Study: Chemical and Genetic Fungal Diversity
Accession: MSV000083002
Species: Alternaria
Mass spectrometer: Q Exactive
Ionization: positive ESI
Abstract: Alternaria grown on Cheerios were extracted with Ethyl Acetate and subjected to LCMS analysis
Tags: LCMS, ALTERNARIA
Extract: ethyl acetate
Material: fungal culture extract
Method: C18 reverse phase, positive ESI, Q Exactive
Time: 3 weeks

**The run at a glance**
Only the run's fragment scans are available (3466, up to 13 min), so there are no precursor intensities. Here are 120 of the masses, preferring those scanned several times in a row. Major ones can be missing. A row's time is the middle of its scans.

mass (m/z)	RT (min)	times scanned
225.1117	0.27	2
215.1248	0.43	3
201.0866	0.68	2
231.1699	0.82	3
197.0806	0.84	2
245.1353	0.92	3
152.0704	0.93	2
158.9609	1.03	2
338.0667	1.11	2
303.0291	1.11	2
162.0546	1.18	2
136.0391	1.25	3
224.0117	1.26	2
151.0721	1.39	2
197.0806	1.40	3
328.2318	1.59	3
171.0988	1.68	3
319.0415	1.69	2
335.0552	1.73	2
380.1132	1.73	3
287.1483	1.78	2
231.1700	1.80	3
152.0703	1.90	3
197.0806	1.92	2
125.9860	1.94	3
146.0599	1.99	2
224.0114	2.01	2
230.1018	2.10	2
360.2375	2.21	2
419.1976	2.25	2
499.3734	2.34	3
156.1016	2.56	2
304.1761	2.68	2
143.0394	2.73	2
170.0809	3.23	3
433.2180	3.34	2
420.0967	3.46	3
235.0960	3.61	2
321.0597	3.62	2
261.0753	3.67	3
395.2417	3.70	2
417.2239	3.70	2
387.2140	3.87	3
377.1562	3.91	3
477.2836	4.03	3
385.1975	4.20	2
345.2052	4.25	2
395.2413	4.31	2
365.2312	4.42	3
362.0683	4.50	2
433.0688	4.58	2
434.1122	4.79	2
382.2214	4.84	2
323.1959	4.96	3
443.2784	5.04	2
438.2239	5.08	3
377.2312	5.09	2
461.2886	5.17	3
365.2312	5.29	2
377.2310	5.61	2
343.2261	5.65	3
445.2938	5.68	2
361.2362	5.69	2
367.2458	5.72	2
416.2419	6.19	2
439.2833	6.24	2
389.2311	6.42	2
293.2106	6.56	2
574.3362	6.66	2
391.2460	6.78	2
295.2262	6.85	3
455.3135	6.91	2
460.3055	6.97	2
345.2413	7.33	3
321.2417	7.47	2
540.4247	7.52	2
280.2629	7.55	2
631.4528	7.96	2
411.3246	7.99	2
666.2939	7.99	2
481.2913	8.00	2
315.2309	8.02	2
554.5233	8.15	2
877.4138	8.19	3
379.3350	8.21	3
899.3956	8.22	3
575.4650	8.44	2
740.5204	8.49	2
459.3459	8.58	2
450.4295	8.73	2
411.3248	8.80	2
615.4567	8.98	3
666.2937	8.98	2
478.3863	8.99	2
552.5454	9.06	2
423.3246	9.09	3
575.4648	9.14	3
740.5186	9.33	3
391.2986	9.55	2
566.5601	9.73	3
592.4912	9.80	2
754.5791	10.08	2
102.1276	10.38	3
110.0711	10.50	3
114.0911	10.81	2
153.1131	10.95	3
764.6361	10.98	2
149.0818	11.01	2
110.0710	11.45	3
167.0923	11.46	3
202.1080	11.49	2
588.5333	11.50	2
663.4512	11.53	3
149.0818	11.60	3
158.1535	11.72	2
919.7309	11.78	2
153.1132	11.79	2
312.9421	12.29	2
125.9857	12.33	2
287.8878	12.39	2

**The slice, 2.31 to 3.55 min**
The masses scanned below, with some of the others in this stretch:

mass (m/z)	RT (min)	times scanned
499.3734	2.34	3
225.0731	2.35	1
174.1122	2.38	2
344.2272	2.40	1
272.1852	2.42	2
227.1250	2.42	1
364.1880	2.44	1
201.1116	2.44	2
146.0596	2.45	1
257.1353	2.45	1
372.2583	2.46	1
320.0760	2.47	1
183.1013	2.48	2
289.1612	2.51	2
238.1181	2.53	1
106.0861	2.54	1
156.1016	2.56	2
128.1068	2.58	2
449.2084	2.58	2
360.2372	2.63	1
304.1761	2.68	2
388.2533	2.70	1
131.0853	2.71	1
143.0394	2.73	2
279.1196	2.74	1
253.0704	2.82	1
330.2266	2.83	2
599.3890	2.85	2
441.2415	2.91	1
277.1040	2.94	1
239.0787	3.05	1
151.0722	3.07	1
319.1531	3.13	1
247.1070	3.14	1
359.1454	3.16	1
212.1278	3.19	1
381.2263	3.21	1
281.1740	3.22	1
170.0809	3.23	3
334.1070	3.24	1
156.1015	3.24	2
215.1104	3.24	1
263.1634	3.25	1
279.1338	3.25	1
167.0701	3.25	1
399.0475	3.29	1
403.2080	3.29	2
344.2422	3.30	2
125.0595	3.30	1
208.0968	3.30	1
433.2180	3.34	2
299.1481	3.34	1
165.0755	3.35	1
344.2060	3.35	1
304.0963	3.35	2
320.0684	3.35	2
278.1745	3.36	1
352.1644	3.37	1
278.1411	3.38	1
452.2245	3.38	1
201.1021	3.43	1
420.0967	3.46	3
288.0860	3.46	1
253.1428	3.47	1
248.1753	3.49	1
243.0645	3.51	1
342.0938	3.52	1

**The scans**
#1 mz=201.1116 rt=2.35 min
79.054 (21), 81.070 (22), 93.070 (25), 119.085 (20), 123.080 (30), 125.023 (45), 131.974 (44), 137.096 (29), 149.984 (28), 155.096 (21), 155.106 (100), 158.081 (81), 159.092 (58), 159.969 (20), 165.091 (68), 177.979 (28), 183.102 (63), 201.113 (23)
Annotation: Likely formula C10H16O4 ([M+H]+, ion C10H17O4+).

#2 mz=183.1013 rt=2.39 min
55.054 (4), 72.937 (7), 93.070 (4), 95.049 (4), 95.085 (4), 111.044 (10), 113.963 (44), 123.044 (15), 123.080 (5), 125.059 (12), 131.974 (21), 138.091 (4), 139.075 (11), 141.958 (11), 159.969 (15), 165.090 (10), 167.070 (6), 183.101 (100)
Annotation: Likely formula C10H14O3 ([M+H]+, ion C10H15O3+).

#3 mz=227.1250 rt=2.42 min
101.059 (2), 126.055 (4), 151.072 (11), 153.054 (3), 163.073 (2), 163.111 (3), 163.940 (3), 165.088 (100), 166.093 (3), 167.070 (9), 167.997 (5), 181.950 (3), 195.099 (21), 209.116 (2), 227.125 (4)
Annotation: Best ion formula, uncertain: C10H20NaO4+. The call may need more than this one scan. Confidence 0.67.
Annotated peaks:
- 151.072 = C7H12NaO2+ loss of C3H8O2
- 165.088 = C8H14NaO2+ loss of C2H6O2
- 195.099 = C9H16NaO3+ loss of CH4O
- 227.125 = C10H20NaO4+ precursor

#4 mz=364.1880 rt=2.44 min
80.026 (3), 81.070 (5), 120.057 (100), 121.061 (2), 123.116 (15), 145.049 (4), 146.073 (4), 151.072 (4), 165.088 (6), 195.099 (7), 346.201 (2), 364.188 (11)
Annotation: Likely formula C17H30ClNO5 ([M+H]+, ion C17H31ClNO5+). Confidence 0.79.
Annotated peaks:
- 81.070 = C6H9+
- 120.057 = C5H11ClN+
- 123.116 = C9H15+
- 145.049 = C6H9O4+
- 364.188 = C17H31ClNO5+ precursor
Candidates for C17H30ClNO5 [M+H]+, with the chance of each:
- CC1(C)CC(OC(=O)CCC(=O)OCCO)CC(C)(C)N1CCCl (in silico) (0.18)
- not listed (0.82)

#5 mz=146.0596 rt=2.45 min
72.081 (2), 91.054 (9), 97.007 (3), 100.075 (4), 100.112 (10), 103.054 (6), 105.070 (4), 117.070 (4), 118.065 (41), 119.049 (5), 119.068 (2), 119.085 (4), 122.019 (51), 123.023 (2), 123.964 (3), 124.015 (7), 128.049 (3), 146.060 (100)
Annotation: Best ion formula, uncertain: C9H8NO+.

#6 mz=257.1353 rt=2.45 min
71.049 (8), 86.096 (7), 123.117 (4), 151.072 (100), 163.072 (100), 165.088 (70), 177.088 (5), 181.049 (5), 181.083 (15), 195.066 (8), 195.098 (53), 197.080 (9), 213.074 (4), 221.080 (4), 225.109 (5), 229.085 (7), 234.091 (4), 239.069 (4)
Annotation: Best ion formula, uncertain: C9H17N6O3+. Confidence 0.64.
Annotated peaks:
- 71.049 = C4H7O+
- 86.096 = C5H12N+
- 163.072 = C6H7N6+
- 165.088 = C6H9N6+ loss of C3H8O3
- 177.088 = C7H9N6+
- 181.083 = C6H9N6O+ loss of C3H8O2
- 195.098 = C7H11N6O+ loss of C2H6O2
- 225.109 = C8H13N6O2+ loss of CH4O
Candidates for C9H16N6O3 [M+H]+, with the chance of each:
- COCNc1nc(NCC=O)nc(NCOC)n1 (0.11)
- N-[4,6-bis(methoxymethylamino)-1,3,5-triazin-2-yl]acetamide, COCNc1nc(NCOC)nc(NC(C)=O)n1 (0.05)
- not listed (0.84)

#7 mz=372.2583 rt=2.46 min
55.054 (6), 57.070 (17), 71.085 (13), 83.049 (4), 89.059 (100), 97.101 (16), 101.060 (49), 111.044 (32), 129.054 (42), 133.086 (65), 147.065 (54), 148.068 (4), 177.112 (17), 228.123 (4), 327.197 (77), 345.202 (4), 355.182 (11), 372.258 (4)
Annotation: Likely formula C16H34O8 ([M+NH4]+, ion C16H38NO8+). Confidence 0.89. Class: Organooxygen compounds. This scan alone may not settle the call.
Annotated peaks:
- 55.054 = C4H7+
- 57.070 = C4H9+
- 71.085 = C5H11+
- 83.049 = C5H7O+
- 89.059 = C4H9O2+
- 97.101 = C7H13+
- 101.060 = C5H9O2+
- 111.044 = C6H7O2+
- 129.054 = C6H9O3+
- 133.086 = C6H13O3+
- 147.065 = C6H11O4+
- 177.112 = C8H17O4+
- 372.258 = C16H38NO8+ precursor
Candidates for C16H34O8 [M+NH4]+, with the chance of each:
- CCOCCOCCOCCOCCOCCOCCOCCO (0.16)
- not listed (0.84)

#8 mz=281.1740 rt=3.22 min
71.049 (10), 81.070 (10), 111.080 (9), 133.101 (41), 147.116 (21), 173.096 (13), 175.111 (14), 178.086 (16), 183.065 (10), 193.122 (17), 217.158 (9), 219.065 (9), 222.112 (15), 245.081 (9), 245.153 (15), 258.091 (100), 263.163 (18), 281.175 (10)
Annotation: Likely formula C16H24O4 ([M+H]+, ion C16H25O4+). Confidence 0.72.
Annotated peaks:
- 71.049 = C4H7O+
- 81.070 = C6H9+
- 111.080 = C7H11O+
- 133.101 = C10H13+
- 147.116 = C11H15+
- 175.111 = C12H15O+
- 183.065 = C9H11O4+ loss of C7H14
- 193.122 = C12H17O2+ loss of C4H8O2
- 217.158 = C15H21O+ loss of CH2O2 + H2O
- 245.153 = C16H21O2+ loss of 2 H2O
- 263.163 = C16H23O3+ loss of H2O
- 281.175 = C16H25O4+ precursor
Candidates for C16H24O4 [M+H]+, with the chance of each:
- CC1CCCC=CC2CC(O)CC2C(O)C=CC(=O)O1 (0.12)
- not listed (0.88)

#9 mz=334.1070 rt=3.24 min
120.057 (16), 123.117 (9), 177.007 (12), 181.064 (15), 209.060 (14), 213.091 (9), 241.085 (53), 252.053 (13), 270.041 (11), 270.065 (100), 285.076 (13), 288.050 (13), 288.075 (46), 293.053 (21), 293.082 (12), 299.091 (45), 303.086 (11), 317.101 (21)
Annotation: Fragments with one fitting formula: 123.117 C9H15+.

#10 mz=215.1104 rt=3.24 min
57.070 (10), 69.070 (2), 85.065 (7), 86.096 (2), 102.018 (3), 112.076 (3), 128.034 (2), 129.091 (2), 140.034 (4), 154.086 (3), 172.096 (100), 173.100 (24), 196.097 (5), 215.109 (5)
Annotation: The ion is C10H16NO4+. What was isolated is the M+1 isotope of that ion. Confidence 0.98.

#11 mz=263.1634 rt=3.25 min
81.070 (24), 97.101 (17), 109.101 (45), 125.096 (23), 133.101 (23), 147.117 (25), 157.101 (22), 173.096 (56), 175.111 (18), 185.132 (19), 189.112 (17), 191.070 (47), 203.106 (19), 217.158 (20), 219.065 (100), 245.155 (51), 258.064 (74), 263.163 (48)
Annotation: Elutes with scan 8, and the two masses fit one molecule, C16H24O4, as [M+H]+ there and [M+H-H2O]+ here. The ion is then C16H23O3+.
Annotated peaks:
- 81.070 = C6H9+
- 97.101 = C7H13+
- 109.101 = C8H13+
- 125.096 = C8H13O+
- 133.101 = C10H13+
- 147.117 = C11H15+
- 157.101 = C12H13+
- 173.096 = C12H13O+ loss of C4H10O2
- 175.111 = C12H15O+ loss of C4H8O2
- 185.132 = C14H17+ loss of C2H6O3
- 191.070 = C11H11O3+ loss of C5H12
- 203.106 = C13H15O2+ loss of C3H8O
- 217.158 = C15H21O+ loss of CH2O2
- 263.163 = C16H23O3+ precursor

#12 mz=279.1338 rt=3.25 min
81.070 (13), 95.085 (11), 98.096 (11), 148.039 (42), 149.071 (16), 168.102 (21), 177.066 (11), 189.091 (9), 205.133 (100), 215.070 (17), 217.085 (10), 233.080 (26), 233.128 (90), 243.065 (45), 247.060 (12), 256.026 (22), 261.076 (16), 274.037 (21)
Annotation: Best ion formula, uncertain: C14H19N2O4+. Confidence 0.69.
Annotated peaks:
- 81.070 = C6H9+
- 95.085 = C7H11+
- 98.096 = C6H12N+
- 148.039 = C8H6NO2+
- 149.071 = C8H9N2O+
- 168.102 = C9H14NO2+
- 177.066 = C9H9N2O2+
- 189.091 = C12H13O2+ loss of C2H6N2O2
- 205.133 = C12H17N2O+ loss of C2H2O3
- 215.070 = C13H11O3+
- 217.085 = C13H13O3+ loss of CH6N2O
- 233.080 = C13H13O4+ loss of CH6N2
- 233.128 = C13H17N2O2+ loss of CH2O2

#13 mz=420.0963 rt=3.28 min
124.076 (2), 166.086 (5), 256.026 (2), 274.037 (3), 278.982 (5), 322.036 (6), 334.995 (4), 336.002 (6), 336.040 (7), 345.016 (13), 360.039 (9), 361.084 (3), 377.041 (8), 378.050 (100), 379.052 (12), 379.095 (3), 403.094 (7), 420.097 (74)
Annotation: Reads as iron adduct ion (FeC18H24N2O6+). Confidence 0.83.

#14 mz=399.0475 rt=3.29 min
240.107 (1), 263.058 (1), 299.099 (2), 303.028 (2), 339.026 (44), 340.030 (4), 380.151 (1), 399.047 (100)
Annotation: Likely formula C15H18Cl2N2O5 ([M+Na]+, ion C15H18Cl2N2NaO5+). Another ion of the same compound would help confirm this. Confidence 0.75.
Annotated peaks:
- 339.026 = C13H14Cl2N2NaO3+ loss of C2H4O2
- 399.047 = C15H18Cl2N2NaO5+ precursor

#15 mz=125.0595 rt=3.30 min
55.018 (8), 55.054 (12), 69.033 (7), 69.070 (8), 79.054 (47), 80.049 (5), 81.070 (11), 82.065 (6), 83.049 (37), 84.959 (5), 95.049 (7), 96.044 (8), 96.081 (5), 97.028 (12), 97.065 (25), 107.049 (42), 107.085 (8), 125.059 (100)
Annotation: Likely formula C7H8O2 ([M+H]+, ion C7H9O2+). Confidence 0.86.
Annotated peaks:
- 55.018 = C3H3O+ loss of C4H6O
- 55.054 = C4H7+ loss of C3H2O2
- 69.033 = C4H5O+ loss of C3H4O
- 69.070 = C5H9+ loss of C2O2
- 79.054 = C6H7+ loss of CH2O2
- 81.070 = C6H9+ loss of CO2
- 83.049 = C5H7O+ loss of C2H2O
- 95.049 = C6H7O+ loss of CH2O
- 97.028 = C5H5O2+ loss of C2H4
- 97.065 = C6H9O+ loss of CO
- 107.049 = C7H7O+ loss of H2O
- 125.059 = C7H9O2+ precursor

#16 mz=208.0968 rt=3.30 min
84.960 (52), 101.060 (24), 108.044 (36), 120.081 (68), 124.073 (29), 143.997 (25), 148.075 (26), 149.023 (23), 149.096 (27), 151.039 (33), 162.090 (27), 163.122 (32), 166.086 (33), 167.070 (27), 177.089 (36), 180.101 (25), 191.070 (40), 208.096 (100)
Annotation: Best ion formula, uncertain: C11H14NO3+. Confidence 0.78.
Annotated peaks:
- 101.060 = C5H9O2+
- 108.044 = C6H6NO+
- 120.081 = C8H10N+ loss of C3H4O3
- 148.075 = C9H10NO+ loss of C2H4O2
- 149.023 = C8H5O3+ loss of C3H9N
- 149.096 = C10H13O+ loss of CHNO2
- 151.039 = C8H7O3+ loss of C3H7N
- 162.090 = C10H12NO+ loss of CH2O2
- 166.086 = C9H12NO2+ loss of C2H2O
- 167.070 = C9H11O3+ loss of C2H3N
- 180.101 = C10H14NO2+ loss of CO
- 191.070 = C11H11O3+ loss of NH3
- 208.096 = C11H14NO3+ precursor

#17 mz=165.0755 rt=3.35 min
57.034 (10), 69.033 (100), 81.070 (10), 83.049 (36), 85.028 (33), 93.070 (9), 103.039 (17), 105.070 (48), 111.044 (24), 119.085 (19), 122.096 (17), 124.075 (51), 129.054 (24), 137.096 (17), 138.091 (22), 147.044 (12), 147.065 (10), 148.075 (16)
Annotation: Likely formula C6H12O5 ([M+H]+, ion C6H13O5+). Confidence 0.90.
Annotated peaks:
- 57.034 = C3H5O+
- 69.033 = C4H5O+
- 83.049 = C5H7O+
- 85.028 = C4H5O2+
- 103.039 = C4H7O3+ loss of C2H6O2
- 111.044 = C6H7O2+ loss of 3 H2O
- 129.054 = C6H9O3+ loss of 2 H2O
- 147.065 = C6H11O4+ loss of H2O
Candidates for C6H12O5 [M+H]+, with the chance of each:
- 2-deoxyglucose, O=CCC(O)C(O)C(O)CO (0.15)
- Rhamnose, CC(O)C(O)C(O)C(O)C=O (0.04)
- 2,4,5,6-tetrahydroxyhexanal, O=CC(O)CC(O)C(O)CO (0.04)
- 2-[(1R)-1,2-dihydroxyethyl]oxolane-3,4-diol, OCC(O)C1OCC(O)C1O (0.03)
- not listed (0.74)

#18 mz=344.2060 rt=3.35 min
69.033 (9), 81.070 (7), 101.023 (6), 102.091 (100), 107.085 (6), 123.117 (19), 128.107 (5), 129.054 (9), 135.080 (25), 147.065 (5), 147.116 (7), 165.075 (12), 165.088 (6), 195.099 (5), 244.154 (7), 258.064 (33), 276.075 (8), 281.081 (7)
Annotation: Best ion formula, uncertain: C17H30NO6+. Confidence 0.73.
Annotated peaks:
- 69.033 = C4H5O+
- 81.070 = C6H9+
- 101.023 = C4H5O3+
- 107.085 = C8H11+
- 123.117 = C9H15+
- 129.054 = C6H9O3+
- 135.080 = C9H11O+
- 147.065 = C6H11O4+
- 147.116 = C11H15+
- 165.075 = C6H13O5+
- 244.154 = C12H22NO4+

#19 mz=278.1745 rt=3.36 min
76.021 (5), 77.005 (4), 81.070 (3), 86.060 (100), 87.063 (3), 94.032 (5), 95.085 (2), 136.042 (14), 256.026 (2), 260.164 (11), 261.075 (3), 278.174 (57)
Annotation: Likely formula C16H23NO3 ([M+H]+, ion C16H24NO3+). Confidence 0.71.
Annotated peaks:
- 86.060 = C4H8NO+
- 260.164 = C16H22NO2+ loss of H2O
- 278.174 = C16H24NO3+ precursor

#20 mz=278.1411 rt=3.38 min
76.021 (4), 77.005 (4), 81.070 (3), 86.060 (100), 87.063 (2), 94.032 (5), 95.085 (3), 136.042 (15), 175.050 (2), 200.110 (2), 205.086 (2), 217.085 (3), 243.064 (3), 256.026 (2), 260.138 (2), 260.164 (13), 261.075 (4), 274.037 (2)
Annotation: Formula candidates: C12H24NO4S+ 0.64. The first would be C12H23NO4S as [M+H]+. Assuming C12H24NO4S+: assigned ions: 136.042 C4H10NO2S+, 94.032 C2H8NOS+, 86.060 C4H8NO+, 76.021 C2H6NS+.

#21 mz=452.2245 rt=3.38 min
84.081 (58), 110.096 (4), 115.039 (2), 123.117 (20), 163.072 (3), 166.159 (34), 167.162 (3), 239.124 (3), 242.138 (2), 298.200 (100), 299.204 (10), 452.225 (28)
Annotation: Tentatively COC(=O)CCC(=O)OCCN1C(C)(C)CC(OC(=O)CCC(=O)OC)CC1(C)C (C21H35NO8, [M+Na]+). Confidence 0.52.
Annotated peaks:
- 84.081 = C5H10N+
- 123.117 = C9H15+
- 166.159 = C11H20N+
- 298.200 = C16H28NO4+
- 452.225 = C21H35NNaO8+ precursor
Candidates for C21H35NO8 [M+Na]+, with the chance of each:
- COC(=O)CCC(=O)OCCN1C(C)(C)CC(OC(=O)CCC(=O)OC)CC1(C)C (0.52)
- not listed (0.48)

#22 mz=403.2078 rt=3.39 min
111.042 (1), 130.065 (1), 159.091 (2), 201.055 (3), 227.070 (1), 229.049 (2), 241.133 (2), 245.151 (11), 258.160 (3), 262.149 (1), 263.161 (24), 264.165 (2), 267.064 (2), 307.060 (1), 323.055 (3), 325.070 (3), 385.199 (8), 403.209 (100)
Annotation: Likely formula C21H32O6 ([M+Na]+, ion C21H32NaO6+). This scan alone may not settle the call. Confidence 0.78.
Annotated peaks:
- 111.042 = C4H8NaO2+
- 201.055 = C12H9O3+
- 245.151 = C14H22NaO2+
- 263.161 = C14H24NaO3+
- 385.199 = C21H30NaO5+ loss of H2O
- 403.209 = C21H32NaO6+ precursor

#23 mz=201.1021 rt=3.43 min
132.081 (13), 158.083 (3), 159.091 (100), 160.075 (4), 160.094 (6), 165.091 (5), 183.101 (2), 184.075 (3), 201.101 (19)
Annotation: The ion is C12H13N2O+. Confidence 0.99.
Annotated peaks:
- 132.081 = C9H10N+ loss of C3H3NO
- 159.091 = C10H11N2+ loss of C2H2O
- 160.075 = C10H10NO+ loss of C2H3N
- 201.101 = C12H13N2O+ precursor

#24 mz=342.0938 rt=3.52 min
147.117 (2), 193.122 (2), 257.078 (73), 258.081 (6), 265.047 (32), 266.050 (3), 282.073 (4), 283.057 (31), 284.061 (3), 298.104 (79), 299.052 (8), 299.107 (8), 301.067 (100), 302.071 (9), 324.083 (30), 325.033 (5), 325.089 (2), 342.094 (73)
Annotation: The ion is C16H17NNaO6+. Another ion of the same compound would help confirm this. Confidence 0.91.
Annotated peaks:
- 257.078 = C13H14NaO4+ loss of C3H3NO2
- 265.047 = C14H10NaO4+ loss of C2H7NO2
- 282.073 = C14H13NNaO4+ loss of C2H4O2
- 283.057 = C14H12NaO5+ loss of C2H5NO
- 298.104 = C15H17NNaO4+ loss of CO2
- 299.052 = C14H12NaO6+ loss of C2H5N
- 301.067 = C14H14NaO6+ loss of C2H3N
- 324.083 = C16H15NNaO5+ loss of H2O
- 342.094 = C16H17NNaO6+ precursor

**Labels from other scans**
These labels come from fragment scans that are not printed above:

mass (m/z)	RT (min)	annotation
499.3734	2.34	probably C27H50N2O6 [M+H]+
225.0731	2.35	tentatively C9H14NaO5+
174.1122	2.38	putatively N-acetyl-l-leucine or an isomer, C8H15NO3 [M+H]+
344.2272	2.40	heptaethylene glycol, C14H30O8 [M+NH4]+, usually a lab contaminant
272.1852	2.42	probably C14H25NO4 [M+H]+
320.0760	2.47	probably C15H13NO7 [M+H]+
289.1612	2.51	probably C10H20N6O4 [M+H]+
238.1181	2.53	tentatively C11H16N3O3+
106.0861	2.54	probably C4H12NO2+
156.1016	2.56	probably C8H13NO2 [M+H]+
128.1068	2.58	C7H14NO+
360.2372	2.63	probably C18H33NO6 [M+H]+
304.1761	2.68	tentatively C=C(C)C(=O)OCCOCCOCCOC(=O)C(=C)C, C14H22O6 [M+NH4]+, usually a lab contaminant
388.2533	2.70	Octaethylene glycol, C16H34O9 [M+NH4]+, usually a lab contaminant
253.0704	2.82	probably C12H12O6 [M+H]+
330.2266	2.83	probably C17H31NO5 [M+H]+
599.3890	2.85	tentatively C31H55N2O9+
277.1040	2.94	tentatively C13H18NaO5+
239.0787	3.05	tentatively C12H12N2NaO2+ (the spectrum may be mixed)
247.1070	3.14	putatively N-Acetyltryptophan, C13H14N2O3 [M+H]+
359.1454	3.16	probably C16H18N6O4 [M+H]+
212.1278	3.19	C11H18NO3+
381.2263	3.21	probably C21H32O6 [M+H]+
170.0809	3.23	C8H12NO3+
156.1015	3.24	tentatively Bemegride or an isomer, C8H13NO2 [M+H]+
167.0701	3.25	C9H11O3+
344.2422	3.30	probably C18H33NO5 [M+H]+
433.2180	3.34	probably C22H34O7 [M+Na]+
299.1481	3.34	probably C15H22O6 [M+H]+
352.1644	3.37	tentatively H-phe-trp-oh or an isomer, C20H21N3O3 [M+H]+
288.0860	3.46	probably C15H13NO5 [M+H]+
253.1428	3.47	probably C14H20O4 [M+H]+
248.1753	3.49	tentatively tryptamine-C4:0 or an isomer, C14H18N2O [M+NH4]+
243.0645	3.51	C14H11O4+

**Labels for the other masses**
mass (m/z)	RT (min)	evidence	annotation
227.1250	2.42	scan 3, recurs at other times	tentatively C10H20NaO4+ (perhaps background, or a peak's tail)
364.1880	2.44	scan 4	probably C17H30ClNO5 [M+H]+
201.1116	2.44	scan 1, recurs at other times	probably C10H16O4 [M+H]+ (perhaps background, or a peak's tail)
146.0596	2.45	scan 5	tentatively C9H8NO+
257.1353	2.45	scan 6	tentatively C9H17N6O3+
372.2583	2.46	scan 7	probably C16H34O8 [M+NH4]+
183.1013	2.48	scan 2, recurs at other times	probably C10H14O3 [M+H]+ (perhaps background, or a peak's tail)
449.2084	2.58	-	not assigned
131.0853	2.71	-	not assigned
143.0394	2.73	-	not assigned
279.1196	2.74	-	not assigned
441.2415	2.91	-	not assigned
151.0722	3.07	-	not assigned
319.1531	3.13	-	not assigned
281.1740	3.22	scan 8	probably C16H24O4 [M+H]+
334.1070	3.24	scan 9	not assigned
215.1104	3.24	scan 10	perhaps an isotope peak of C10H16NO4+
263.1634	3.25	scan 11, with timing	probably [M+H-H2O]+ of the molecule that gives 281.1740 (C16H24O4)
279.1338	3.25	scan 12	tentatively C14H19N2O4+
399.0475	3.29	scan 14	probably C15H18Cl2N2O5 [M+Na]+
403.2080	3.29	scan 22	probably C21H32O6 [M+Na]+
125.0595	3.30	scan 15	probably C7H8O2 [M+H]+
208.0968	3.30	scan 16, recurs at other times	tentatively C11H14NO3+ (perhaps background, or a peak's tail)
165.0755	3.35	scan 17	probably C6H12O5 [M+H]+
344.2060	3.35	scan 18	tentatively C17H30NO6+
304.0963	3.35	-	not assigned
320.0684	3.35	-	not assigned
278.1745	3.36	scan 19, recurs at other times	probably C16H23NO3 [M+H]+ (perhaps background, or a peak's tail)
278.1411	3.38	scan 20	not assigned
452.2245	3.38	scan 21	tentatively COC(=O)CCC(=O)OCCN1C(C)(C)CC(OC(=O)CCC(=O)OC)CC1(C)C, C21H35NO8 [M+Na]+, usually a lab contaminant
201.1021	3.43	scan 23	C12H13N2O+
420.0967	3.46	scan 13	probably an iron adduct ion
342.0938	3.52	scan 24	probably C16H17NNaO6+

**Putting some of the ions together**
- At 3.22 min, 2 masses probably come from one molecule, C16H24O4: 281.1740 [M+H]+ and 263.1634 [M+H-H2O]+.